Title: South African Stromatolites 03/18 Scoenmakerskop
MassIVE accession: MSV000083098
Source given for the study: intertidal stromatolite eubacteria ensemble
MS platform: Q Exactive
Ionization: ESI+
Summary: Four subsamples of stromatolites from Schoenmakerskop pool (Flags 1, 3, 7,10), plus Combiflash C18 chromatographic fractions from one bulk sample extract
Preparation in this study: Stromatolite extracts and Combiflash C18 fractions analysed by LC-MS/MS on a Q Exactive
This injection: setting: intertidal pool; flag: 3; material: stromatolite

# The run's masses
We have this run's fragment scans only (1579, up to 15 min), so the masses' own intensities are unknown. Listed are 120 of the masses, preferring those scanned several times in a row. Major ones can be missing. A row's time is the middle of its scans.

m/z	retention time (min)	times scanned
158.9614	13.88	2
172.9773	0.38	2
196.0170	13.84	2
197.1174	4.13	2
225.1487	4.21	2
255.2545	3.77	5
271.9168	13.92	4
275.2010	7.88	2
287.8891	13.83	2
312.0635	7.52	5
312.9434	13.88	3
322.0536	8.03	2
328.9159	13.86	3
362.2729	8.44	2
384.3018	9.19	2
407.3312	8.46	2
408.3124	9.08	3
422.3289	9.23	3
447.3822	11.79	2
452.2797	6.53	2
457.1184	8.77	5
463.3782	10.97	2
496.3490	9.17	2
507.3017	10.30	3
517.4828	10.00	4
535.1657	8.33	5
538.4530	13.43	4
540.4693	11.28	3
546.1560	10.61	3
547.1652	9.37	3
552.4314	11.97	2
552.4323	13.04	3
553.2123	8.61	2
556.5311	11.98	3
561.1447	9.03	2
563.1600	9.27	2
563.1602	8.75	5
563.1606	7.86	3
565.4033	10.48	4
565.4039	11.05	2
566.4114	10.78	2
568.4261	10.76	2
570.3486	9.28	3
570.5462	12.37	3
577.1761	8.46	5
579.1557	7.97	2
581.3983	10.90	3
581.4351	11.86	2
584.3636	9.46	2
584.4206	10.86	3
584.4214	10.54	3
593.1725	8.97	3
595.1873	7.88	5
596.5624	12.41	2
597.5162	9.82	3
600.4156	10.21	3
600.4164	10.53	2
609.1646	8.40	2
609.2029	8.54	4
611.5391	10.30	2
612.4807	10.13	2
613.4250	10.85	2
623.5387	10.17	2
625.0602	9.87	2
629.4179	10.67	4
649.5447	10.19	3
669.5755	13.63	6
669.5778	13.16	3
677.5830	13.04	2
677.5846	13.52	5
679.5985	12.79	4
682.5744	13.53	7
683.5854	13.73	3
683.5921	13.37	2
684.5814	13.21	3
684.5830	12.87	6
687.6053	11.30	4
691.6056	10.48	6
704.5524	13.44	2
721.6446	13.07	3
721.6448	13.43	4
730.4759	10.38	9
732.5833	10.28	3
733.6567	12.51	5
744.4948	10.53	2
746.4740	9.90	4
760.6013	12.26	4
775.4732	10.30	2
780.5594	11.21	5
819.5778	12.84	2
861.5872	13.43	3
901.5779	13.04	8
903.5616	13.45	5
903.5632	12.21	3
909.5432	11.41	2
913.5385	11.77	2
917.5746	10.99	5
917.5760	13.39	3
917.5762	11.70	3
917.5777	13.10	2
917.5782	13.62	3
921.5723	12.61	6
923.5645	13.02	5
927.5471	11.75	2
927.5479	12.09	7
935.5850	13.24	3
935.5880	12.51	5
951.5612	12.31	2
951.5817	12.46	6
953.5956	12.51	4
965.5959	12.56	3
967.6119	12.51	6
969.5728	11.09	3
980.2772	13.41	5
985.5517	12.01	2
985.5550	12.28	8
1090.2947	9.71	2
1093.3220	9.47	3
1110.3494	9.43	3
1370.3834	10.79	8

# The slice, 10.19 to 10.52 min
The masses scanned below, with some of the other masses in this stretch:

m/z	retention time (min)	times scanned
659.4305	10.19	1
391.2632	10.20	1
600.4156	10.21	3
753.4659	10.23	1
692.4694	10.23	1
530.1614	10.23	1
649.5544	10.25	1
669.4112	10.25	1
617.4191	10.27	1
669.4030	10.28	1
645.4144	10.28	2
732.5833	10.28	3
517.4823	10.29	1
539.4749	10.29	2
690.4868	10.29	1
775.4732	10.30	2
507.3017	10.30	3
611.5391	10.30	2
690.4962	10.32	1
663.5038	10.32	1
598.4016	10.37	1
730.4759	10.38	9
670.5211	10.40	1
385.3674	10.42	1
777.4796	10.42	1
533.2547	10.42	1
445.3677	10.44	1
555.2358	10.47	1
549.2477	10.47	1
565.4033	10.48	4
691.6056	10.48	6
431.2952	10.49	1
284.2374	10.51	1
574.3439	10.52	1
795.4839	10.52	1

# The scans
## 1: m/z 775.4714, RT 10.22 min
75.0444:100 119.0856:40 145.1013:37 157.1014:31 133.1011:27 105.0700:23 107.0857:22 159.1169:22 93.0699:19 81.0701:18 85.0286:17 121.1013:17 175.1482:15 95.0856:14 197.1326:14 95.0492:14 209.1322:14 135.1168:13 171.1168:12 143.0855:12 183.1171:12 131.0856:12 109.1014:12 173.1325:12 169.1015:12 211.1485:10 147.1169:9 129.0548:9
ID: Fragments with one fitting formula: 157.1014 C12H13+, 145.1013 C11H13+, 133.1011 C10H13+, 119.0856 C9H11+, 75.0444 C3H7O2+.

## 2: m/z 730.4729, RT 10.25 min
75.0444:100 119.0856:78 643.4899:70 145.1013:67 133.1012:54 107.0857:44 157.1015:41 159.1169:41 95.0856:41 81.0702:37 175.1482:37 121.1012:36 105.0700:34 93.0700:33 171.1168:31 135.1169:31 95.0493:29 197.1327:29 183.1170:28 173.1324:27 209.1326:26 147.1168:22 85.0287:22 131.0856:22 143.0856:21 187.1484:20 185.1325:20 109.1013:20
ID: Fragments with one fitting formula: 145.1013 C11H13+, 133.1012 C10H13+, 119.0856 C9H11+, 107.0857 C8H11+, 75.0444 C3H7O2+.

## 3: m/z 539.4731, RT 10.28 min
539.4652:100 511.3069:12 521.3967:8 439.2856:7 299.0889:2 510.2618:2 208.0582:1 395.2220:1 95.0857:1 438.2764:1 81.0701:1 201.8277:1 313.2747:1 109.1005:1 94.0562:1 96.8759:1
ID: Fragments with one fitting formula: 109.1005 C8H13+, 95.0857 C7H11+, 81.0701 C6H9+.

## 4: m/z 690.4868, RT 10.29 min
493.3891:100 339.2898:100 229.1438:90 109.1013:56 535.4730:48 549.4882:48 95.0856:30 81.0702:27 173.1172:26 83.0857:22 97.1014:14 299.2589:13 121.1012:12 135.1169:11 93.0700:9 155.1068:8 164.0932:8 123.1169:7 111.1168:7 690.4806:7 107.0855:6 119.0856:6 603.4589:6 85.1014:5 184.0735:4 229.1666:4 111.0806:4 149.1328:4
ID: Fragments with one fitting formula: 109.1013 C8H13+, 97.1014 C7H13+, 95.0856 C7H11+, 83.0857 C6H11+, 81.0702 C6H9+. Tentative formulas, best first: C40H69NO6P+, score 0.56.

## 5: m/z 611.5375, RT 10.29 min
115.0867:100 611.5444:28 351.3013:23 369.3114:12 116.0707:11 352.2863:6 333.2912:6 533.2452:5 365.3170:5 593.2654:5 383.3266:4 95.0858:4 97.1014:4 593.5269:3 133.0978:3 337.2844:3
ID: Tentatively 5-amino-2-(7-octadecanoyloxytridecanoylamino)pentanoic acid, CCCCCCCCCCCCCCCCCC(=O)OC(CCCCCC)CCCCCC(=O)NC(CCCN)C(=O)O or a related isomer (C36H70N2O5, [M+H]+). Class: Carboxylic acids and derivatives.

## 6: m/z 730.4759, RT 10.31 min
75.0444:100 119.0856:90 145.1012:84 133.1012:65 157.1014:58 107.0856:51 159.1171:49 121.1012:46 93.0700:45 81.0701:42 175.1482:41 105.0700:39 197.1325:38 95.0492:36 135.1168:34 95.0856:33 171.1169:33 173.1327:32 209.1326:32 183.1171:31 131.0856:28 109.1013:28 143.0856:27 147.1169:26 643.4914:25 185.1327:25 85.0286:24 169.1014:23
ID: Fragments with one fitting formula: 157.1014 C12H13+, 145.1012 C11H13+, 133.1012 C10H13+, 119.0856 C9H11+, 75.0444 C3H7O2+. Tentative formulas, best first: C38H68NO12+, score 0.26.

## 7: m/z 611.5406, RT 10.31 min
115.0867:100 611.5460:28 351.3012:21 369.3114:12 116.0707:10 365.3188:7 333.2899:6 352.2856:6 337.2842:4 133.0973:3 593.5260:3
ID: Tentatively 5-amino-2-(7-octadecanoyloxytridecanoylamino)pentanoic acid, CCCCCCCCCCCCCCCCCC(=O)OC(CCCCCC)CCCCCC(=O)NC(CCCN)C(=O)O or a related isomer (C36H70N2O5, [M+H]+). Class: Carboxylic acids and derivatives.

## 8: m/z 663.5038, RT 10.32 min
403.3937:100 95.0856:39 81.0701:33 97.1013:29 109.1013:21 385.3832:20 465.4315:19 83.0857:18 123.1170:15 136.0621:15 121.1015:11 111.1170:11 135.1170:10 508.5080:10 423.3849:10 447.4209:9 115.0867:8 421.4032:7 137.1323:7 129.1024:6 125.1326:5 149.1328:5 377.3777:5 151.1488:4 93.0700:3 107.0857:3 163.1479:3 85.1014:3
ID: Ion C36H71O10+, likely [M+H]+ of C36H70O10; structure open.

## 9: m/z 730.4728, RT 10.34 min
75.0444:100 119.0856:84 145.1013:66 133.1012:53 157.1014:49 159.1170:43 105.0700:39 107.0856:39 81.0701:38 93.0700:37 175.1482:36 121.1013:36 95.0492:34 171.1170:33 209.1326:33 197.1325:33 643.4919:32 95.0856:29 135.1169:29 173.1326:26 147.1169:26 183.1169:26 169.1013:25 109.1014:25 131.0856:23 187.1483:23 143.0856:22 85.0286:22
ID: Fragments with one fitting formula: 157.1014 C12H13+, 145.1013 C11H13+, 133.1012 C10H13+, 119.0856 C9H11+, 75.0444 C3H7O2+. Tentative formulas, best first: C38H68NO12+, score 0.45.

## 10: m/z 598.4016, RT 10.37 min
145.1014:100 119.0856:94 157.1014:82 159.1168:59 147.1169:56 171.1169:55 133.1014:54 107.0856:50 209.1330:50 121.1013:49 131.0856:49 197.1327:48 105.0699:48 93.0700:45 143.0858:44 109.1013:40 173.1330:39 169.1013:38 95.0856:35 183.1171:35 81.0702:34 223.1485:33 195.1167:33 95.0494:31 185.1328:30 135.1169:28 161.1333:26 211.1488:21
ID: Fragments with one fitting formula: 159.1168 C12H15+, 157.1014 C12H13+, 147.1169 C11H15+, 145.1014 C11H13+, 119.0856 C9H11+. Tentative formulas, best first: C36H57NO4P+, score 0.15.

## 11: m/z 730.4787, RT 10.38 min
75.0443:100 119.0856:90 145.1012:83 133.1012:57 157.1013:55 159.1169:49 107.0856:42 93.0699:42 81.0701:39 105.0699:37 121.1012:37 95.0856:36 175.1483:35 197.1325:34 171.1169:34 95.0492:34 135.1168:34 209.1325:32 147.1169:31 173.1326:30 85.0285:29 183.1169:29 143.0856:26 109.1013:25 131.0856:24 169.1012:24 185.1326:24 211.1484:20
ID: Tentative composition C46H65O7+. What was isolated is the M+1 isotope of that ion.

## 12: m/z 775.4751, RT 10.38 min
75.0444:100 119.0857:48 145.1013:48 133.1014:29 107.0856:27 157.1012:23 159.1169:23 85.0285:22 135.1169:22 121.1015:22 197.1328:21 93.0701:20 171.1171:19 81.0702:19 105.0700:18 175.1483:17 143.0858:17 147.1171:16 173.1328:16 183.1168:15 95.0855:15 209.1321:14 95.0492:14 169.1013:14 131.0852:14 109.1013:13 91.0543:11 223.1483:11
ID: Fragments with one fitting formula: 145.1013 C11H13+, 133.1014 C10H13+, 119.0857 C9H11+, 107.0856 C8H11+, 75.0444 C3H7O2+.

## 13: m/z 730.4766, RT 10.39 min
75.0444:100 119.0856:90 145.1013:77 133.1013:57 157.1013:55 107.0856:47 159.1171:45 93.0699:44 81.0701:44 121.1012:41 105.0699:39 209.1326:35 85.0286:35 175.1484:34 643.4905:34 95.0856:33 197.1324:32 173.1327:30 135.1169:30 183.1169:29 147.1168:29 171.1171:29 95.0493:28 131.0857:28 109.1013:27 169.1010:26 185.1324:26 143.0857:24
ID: Tentative composition C46H65O7+. What was isolated is the M+1 isotope of that ion.

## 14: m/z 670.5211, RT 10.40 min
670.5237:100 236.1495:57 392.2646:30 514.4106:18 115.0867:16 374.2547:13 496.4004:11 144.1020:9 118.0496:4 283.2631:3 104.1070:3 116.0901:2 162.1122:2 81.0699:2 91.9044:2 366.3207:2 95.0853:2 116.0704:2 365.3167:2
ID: Fragments with one fitting formula: 118.0496 C4H8NO3+, 115.0867 C5H11N2O+.

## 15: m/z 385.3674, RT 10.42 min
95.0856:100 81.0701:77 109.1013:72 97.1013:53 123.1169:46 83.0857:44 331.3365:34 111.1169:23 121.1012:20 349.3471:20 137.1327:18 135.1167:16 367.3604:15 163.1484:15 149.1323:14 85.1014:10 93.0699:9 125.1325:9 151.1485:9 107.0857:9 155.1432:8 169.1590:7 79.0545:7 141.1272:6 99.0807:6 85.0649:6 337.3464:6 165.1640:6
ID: Ion formula C24H49O3+; adduct and structure open. Class: Fatty Acyls.

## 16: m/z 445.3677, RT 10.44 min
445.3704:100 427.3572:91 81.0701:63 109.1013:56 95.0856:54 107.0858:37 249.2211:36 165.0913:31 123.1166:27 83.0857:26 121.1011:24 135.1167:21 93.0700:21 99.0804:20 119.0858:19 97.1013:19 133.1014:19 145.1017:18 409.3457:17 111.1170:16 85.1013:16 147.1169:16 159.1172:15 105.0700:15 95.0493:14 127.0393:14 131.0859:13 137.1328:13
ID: Ion formula C29H49O3+; adduct and structure open.

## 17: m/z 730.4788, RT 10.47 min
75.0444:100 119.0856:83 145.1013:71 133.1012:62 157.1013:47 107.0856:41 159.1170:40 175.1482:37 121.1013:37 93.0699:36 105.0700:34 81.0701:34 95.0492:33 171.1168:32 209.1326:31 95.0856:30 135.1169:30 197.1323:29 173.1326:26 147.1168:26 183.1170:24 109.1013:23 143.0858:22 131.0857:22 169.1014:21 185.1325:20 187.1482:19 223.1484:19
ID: Fragments with one fitting formula: 157.1013 C12H13+, 145.1013 C11H13+, 133.1012 C10H13+, 119.0856 C9H11+, 75.0444 C3H7O2+.

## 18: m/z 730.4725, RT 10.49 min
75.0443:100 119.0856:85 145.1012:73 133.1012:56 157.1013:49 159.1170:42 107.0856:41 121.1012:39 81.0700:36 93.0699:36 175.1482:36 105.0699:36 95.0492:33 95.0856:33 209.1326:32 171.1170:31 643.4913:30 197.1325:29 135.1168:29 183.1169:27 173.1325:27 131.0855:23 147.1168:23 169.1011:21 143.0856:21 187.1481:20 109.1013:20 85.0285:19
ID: Fragments with one fitting formula: 157.1013 C12H13+, 145.1012 C11H13+, 133.1012 C10H13+, 119.0856 C9H11+, 75.0443 C3H7O2+. Tentative formulas, best first: C38H68NO12+, score 0.44.

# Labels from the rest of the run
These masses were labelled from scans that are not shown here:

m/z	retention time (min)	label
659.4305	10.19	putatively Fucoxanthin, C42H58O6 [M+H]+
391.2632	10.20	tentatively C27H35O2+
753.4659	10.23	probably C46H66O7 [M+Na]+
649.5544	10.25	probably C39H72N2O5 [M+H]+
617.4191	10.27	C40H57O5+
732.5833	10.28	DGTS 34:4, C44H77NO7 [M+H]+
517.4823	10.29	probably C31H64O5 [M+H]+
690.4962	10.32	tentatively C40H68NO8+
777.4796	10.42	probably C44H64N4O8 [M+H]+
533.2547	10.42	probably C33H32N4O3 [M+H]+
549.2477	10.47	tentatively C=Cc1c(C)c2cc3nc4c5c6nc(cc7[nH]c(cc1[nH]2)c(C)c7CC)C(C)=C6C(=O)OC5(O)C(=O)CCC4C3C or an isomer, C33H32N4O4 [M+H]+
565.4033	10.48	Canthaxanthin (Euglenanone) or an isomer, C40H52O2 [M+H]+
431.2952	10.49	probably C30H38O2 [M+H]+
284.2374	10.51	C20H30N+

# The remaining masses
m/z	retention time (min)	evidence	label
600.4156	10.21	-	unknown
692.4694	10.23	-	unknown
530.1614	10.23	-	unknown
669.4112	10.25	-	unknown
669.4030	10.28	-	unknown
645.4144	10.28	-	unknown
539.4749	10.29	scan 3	unknown
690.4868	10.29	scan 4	unknown
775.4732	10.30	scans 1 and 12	unknown
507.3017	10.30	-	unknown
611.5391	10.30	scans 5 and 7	tentatively 5-amino-2-(7-octadecanoyloxytridecanoylamino)pentanoic acid or an isomer, C36H70N2O5 [M+H]+
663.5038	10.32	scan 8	probably C36H70O10 [M+H]+
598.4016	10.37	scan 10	unknown
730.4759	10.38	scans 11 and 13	perhaps an isotope peak of C46H65O7+
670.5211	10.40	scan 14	unknown
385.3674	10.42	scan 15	C24H49O3+
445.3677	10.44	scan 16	C29H49O3+
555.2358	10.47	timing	probably [M+Na]+ of the molecule that gives 533.2547 (C33H32N4O3)
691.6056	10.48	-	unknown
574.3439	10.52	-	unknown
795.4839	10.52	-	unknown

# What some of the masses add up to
- At 10.42 min, 2 masses probably come from one molecule, C33H32N4O3: 533.2547 [M+H]+ and 555.2358 [M+Na]+.